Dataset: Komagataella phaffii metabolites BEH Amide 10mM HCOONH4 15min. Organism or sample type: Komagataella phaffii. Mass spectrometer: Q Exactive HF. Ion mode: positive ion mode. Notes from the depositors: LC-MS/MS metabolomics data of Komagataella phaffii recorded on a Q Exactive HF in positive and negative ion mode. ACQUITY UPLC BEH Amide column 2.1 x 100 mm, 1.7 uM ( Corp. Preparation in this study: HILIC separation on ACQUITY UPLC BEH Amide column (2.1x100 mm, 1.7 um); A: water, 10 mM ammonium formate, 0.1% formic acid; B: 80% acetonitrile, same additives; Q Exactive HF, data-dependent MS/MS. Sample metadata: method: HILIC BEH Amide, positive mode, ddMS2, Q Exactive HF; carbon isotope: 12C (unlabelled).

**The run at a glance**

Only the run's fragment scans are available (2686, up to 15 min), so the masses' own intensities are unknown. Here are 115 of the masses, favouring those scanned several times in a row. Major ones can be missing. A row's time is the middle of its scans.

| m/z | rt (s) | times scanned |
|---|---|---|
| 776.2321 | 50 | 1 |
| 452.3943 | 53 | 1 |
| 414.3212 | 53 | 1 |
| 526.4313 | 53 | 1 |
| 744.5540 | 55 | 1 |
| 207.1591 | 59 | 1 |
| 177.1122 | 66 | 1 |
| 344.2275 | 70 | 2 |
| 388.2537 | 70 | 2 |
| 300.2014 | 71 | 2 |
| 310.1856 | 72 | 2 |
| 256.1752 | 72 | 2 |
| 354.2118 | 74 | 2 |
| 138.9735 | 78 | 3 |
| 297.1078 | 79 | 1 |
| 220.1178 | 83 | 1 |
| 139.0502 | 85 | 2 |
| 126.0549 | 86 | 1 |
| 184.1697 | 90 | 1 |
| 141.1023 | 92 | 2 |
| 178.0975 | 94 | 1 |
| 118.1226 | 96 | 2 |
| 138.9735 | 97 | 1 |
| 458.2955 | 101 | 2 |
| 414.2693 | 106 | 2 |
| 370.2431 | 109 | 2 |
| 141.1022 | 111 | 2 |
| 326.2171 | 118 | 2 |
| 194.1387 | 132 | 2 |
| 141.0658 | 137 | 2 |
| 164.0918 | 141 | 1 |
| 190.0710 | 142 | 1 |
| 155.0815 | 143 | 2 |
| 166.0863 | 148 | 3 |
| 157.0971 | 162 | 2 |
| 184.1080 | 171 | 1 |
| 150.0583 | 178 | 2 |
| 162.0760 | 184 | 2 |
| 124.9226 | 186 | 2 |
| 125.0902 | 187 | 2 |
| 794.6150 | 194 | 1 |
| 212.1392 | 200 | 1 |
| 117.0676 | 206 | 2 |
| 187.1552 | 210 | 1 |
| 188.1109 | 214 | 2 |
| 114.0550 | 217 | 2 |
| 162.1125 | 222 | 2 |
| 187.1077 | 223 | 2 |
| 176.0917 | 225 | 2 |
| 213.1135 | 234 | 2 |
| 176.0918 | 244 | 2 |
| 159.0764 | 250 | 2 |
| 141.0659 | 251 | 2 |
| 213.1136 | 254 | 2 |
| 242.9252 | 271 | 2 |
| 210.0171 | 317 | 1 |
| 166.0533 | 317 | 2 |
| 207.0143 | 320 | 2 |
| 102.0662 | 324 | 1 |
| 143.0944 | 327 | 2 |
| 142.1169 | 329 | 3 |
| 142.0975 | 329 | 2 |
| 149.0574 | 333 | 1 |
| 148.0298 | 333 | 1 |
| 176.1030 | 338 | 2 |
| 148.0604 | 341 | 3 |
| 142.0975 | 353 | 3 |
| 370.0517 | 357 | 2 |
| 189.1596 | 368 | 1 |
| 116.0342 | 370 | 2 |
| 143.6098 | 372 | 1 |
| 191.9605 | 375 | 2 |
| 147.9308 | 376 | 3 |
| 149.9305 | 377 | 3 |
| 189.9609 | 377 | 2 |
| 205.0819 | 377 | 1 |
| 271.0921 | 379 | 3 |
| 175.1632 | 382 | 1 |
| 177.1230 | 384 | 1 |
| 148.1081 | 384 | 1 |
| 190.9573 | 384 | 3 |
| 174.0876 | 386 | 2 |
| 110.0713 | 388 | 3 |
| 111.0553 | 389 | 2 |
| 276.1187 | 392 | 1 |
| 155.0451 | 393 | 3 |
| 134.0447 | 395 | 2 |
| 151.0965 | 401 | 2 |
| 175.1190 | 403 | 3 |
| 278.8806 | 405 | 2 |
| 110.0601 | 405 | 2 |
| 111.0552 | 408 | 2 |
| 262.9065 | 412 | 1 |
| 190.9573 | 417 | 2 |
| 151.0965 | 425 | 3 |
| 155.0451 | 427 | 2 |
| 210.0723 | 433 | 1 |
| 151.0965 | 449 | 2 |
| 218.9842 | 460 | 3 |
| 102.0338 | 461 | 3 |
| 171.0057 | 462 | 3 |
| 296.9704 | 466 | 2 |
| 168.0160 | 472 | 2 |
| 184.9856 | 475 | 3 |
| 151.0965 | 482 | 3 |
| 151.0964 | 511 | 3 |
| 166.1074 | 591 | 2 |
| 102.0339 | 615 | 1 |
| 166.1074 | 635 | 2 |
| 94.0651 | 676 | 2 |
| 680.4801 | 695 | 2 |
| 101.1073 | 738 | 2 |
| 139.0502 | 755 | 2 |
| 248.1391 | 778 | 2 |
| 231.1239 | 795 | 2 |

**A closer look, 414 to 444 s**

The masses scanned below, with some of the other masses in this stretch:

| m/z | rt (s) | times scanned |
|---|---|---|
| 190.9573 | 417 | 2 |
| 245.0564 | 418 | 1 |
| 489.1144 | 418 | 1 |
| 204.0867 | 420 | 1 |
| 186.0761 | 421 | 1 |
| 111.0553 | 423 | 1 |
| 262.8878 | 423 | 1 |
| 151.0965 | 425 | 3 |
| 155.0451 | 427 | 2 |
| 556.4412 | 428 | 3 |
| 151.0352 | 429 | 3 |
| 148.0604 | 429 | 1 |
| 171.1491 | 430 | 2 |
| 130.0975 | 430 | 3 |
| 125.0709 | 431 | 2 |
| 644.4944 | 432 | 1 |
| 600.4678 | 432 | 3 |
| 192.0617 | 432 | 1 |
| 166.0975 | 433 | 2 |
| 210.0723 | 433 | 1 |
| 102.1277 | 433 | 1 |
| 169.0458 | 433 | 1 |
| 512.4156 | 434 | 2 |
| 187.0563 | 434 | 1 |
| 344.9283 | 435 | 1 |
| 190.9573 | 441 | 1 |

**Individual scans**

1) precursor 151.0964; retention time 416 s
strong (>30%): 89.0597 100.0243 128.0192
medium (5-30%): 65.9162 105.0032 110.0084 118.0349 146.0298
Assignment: [M+H]+ of C6H14O4; best candidate, uncertain: Triethylene glycol, OCCOCCOCCO. Some main peaks are unassigned, so the spectrum may be mixed.

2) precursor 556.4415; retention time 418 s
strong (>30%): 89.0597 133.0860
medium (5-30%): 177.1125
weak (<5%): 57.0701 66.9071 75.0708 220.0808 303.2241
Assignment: [M+NH4]+ of C28H58O9; a weak lead is Octaethylene glycol monododecyl ether, CCCCCCCCCCCCOCCOCCOCCOCCOCCOCCOCCOCCO or something close to it. Confidence 0.52. Class: Organooxygen compounds.
Annotated peaks: m/z 177.1125 C8H17O4+; m/z 133.0860 C6H13O3+; m/z 89.0597 C4H9O2+; m/z 57.0701 C4H9+
Ranked candidates for C28H58O9 [M+NH4]+: Octaethylene glycol monododecyl ether, CCCCCCCCCCCCOCCOCCOCCOCCOCCOCCOCCOCCO, p=41%; none of these, p=59%

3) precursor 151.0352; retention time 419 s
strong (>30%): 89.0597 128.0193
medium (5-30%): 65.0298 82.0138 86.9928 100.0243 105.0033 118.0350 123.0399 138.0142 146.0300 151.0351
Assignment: Likely magnesium adduct ion: MgC5H7N2O2+. Confidence 0.60.

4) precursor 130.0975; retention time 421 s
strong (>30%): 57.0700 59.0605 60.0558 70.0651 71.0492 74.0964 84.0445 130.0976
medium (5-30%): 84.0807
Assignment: Best ion formula, uncertain: C5H12N3O+. The call may need more than this one scan. Confidence 0.83.
Annotated peaks: m/z 130.0976 precursor; m/z 84.0445 C4H6NO+; m/z 74.0964 C4H12N+; m/z 71.0492 C4H7O+; m/z 70.0651 C4H8N+; m/z 59.0605 C2H7N2+; m/z 57.0700 C4H9+
Ranked candidates for C5H11N3O [M+H]+: 4-guanidinobutanal, N=C(N)NCCCC=O, p=18%; none of these, p=82%

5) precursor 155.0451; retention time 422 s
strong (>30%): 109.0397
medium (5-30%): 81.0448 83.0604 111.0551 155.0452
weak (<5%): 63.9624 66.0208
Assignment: Ion C6H7N2O3+, likely [M+H]+ of C6H6N2O3; structure open. Confidence 0.94.
Annotated peaks: m/z 155.0452 precursor; m/z 111.0551 C5H7N2O+; m/z 109.0397 C5H5N2O+; m/z 83.0604 C4H7N2+; m/z 81.0448 C4H5N2+
Ranked candidates for C6H6N2O3 [M+H]+: 3-(1H-imidazol-5-yl)-2-oxopropanoic acid, O=C(O)C(=O)Cc1cnc[nH]1, p=33%; none of these, p=67%

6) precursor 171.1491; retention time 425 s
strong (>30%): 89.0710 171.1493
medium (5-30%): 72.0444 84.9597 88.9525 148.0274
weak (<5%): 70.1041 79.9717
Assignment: Small ions: 89.0710 C3H9N2O+, 72.0444 C3H6NO+. Formula candidates: C9H19N2O+, score 0.20.

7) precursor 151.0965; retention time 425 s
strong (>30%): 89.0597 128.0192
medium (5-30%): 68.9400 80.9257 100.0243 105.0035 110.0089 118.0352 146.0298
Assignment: [M+H]+ of C6H14O4; best candidate, uncertain: Triethylene glycol, OCCOCCOCCO. Some main peaks are unassigned, so the spectrum may be mixed.

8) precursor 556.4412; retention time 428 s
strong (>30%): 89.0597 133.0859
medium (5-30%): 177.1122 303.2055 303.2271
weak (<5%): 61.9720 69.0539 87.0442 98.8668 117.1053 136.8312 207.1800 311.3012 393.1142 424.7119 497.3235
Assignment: [M+NH4]+ of C28H58O9; a weak lead is Octaethylene glycol monododecyl ether, CCCCCCCCCCCCOCCOCCOCCOCCOCCOCCOCCOCCO or something close to it. Confidence 0.52.
Annotated peaks: m/z 177.1122 C8H17O4+; m/z 133.0859 C6H13O3+; m/z 89.0597 C4H9O2+
Ranked candidates for C28H58O9 [M+NH4]+: Octaethylene glycol monododecyl ether, CCCCCCCCCCCCOCCOCCOCCOCCOCCOCCOCCOCCO, p=44%; none of these, p=56%

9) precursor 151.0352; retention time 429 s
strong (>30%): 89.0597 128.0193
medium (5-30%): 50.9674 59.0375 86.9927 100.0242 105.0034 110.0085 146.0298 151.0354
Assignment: Likely magnesium adduct ion: MgC5H7N2O2+. Confidence 0.60.

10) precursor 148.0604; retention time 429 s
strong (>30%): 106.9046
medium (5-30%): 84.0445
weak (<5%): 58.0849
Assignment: Best ion formula, uncertain: C5H10NO4+. Some main peaks are unassigned, so the spectrum may be mixed.

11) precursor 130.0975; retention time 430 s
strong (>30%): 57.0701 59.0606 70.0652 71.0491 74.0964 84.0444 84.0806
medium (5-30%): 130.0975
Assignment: Best ion formula, uncertain: C5H12N3O+. The call may need more than this one scan. Confidence 0.84.
Annotated peaks: m/z 130.0975 precursor; m/z 84.0444 C4H6NO+; m/z 74.0964 C4H12N+; m/z 71.0491 C4H7O+; m/z 70.0652 C4H8N+; m/z 59.0606 C2H7N2+; m/z 57.0701 C4H9+

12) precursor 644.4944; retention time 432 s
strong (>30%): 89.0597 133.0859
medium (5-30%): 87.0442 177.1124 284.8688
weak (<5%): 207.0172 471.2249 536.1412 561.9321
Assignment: Ion C32H70NO11+, likely [M+NH4]+ of C32H66O11; structure open. Confidence 0.87.
Annotated peaks: m/z 177.1124 C8H17O4+; m/z 133.0859 C6H13O3+; m/z 89.0597 C4H9O2+; m/z 87.0442 C4H7O2+
Ranked candidates for C32H66O11 [M+NH4]+: CCCCCCCCCCCCOCCOCCOCCOCCOCCOCCOCCOCCOCCOCCO, p=20%; CC(C)CC(C)CC(CC(C)C)OCCOCCOCCOCCOCCOCCOCCOCCOCCOCCO, p=6%; CCCCCCCCCCC(C)OCCOCCOCCOCCOCCOCCOCCOCCOCCOCCO (in silico), p=4%; none of these, p=70%

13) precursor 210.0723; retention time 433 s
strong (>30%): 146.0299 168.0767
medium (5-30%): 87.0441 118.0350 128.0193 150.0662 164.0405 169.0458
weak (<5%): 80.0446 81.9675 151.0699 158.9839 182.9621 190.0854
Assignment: Small ions: 87.0441 C4H7O2+.

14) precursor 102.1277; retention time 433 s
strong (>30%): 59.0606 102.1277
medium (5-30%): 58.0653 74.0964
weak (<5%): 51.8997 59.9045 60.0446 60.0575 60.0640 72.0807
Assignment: Composition C6H16N+; not identified further.

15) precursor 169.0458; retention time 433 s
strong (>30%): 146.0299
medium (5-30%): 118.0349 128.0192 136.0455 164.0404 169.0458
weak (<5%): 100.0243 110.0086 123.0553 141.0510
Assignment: Likely magnesium adduct ion: MgC5H9N2O3+. Confidence 0.85.

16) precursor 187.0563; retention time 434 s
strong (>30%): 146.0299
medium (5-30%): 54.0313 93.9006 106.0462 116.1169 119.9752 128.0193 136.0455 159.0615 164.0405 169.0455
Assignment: Likely magnesium adduct ion: MgC5H11N2O4+. Confidence 0.79.

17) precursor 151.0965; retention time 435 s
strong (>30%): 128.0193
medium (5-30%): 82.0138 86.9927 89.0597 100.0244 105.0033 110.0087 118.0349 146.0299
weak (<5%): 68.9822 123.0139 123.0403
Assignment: Composition C6H15O4+; not identified further. Some main peaks are unassigned, so the spectrum may be mixed.

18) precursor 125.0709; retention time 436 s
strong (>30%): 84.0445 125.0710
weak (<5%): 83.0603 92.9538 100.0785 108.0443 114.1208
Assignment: Composition C6H9N2O+; not identified further. Confidence 1.00.
Annotated peaks: m/z 125.0710 precursor; m/z 108.0443 C6H6NO+; m/z 84.0445 C4H6NO+; m/z 83.0603 C4H7N2+

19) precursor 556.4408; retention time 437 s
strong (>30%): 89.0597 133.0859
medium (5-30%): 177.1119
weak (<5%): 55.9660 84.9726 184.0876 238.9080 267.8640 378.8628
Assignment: [M+NH4]+ of C28H58O9; a weak lead is Octaethylene glycol monododecyl ether, CCCCCCCCCCCCOCCOCCOCCOCCOCCOCCOCCOCCO or something close to it. Confidence 0.52.
Annotated peaks: m/z 177.1119 C8H17O4+; m/z 133.0859 C6H13O3+; m/z 89.0597 C4H9O2+
Ranked candidates for C28H58O9 [M+NH4]+: Octaethylene glycol monododecyl ether, CCCCCCCCCCCCOCCOCCOCCOCCOCCOCCOCCOCCO, p=42%; none of these, p=58%

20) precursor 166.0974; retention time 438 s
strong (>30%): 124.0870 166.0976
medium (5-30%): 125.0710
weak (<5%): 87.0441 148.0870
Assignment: Composition C8H12N3O+; not identified further. Confidence 1.00.
Annotated peaks: m/z 166.0976 precursor; m/z 148.0870 C8H10N3+; m/z 125.0710 C6H9N2O+; m/z 124.0870 C6H10N3+

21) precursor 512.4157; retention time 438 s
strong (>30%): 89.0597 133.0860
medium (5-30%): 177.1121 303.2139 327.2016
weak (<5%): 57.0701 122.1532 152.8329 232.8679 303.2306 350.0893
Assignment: Ion C26H58NO8+, likely [M+NH4]+ of C26H54O8; structure open. Confidence 0.95.
Annotated peaks: m/z 327.2016 C14H31O8+; m/z 177.1121 C8H17O4+; m/z 133.0860 C6H13O3+; m/z 89.0597 C4H9O2+

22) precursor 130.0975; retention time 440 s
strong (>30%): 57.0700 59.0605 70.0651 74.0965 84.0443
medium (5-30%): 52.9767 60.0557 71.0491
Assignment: Composition C5H12N3O+; not identified further. A better scan would help confirm this. Confidence 0.97.
Annotated peaks: m/z 84.0443 C4H6NO+; m/z 74.0965 C4H12N+; m/z 71.0491 C4H7O+; m/z 70.0651 C4H8N+; m/z 59.0605 C2H7N2+; m/z 57.0700 C4H9+

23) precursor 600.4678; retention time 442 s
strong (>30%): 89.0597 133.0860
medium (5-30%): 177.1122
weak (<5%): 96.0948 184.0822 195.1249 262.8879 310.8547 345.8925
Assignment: Polidocanol, CCCCCCCCCCCCOCCOCCOCCOCCOCCOCCOCCOCCOCCO or a close isomer (C30H62O10, [M+NH4]+). Confidence 0.97. Class: Organooxygen compounds.
Annotated peaks: m/z 184.0822 C5H14NO6+; m/z 177.1122 C8H17O4+; m/z 133.0860 C6H13O3+; m/z 89.0597 C4H9O2+
Ranked candidates for C30H62O10 [M+NH4]+: Polidocanol, CCCCCCCCCCCCOCCOCCOCCOCCOCCOCCOCCOCCOCCO, p=43%; none of these, p=57%

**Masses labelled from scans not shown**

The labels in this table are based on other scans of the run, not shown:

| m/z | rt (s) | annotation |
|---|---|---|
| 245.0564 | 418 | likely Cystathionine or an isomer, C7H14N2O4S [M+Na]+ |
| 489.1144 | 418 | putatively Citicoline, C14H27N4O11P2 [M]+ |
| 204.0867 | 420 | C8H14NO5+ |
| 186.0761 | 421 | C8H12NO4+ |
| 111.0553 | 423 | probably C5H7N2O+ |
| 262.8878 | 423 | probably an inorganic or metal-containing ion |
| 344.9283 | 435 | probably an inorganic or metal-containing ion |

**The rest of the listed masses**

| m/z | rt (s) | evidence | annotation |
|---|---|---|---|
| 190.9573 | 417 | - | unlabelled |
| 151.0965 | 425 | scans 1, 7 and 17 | tentatively Triethylene glycol, C6H14O4 [M+H]+ (the spectrum may be mixed), usually a lab contaminant |
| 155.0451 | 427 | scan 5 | probably C6H6N2O3 [M+H]+ |
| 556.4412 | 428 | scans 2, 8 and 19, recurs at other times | tentatively Octaethylene glycol monododecyl ether or an isomer, C28H58O9 [M+NH4]+, usually a lab contaminant (perhaps background, or a peak's tail) |
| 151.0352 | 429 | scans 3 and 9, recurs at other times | probably a magnesium adduct ion (perhaps background, or a peak's tail) |
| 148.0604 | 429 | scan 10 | tentatively C5H10NO4+ (the spectrum may be mixed) |
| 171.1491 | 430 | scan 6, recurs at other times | unlabelled (perhaps background, or a peak's tail) |
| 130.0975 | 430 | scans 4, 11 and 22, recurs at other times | tentatively C5H12N3O+ (perhaps background, or a peak's tail) |
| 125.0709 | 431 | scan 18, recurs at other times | C6H9N2O+ (perhaps background, or a peak's tail) |
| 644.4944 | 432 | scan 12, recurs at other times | probably C32H66O11 [M+NH4]+ (perhaps background, or a peak's tail) |
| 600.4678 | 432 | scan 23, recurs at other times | Polidocanol or an isomer, C30H62O10 [M+NH4]+, usually a lab contaminant (perhaps background, or a peak's tail) |
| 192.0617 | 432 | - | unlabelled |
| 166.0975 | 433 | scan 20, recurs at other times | C8H12N3O+ (perhaps background, or a peak's tail) |
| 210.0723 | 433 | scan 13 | unlabelled |
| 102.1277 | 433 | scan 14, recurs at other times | probably C6H16N+ (perhaps background, or a peak's tail) |
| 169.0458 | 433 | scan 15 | probably a magnesium adduct ion |
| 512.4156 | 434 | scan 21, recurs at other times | probably C26H54O8 [M+NH4]+ (perhaps background, or a peak's tail) |
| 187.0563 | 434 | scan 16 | probably a magnesium adduct ion |
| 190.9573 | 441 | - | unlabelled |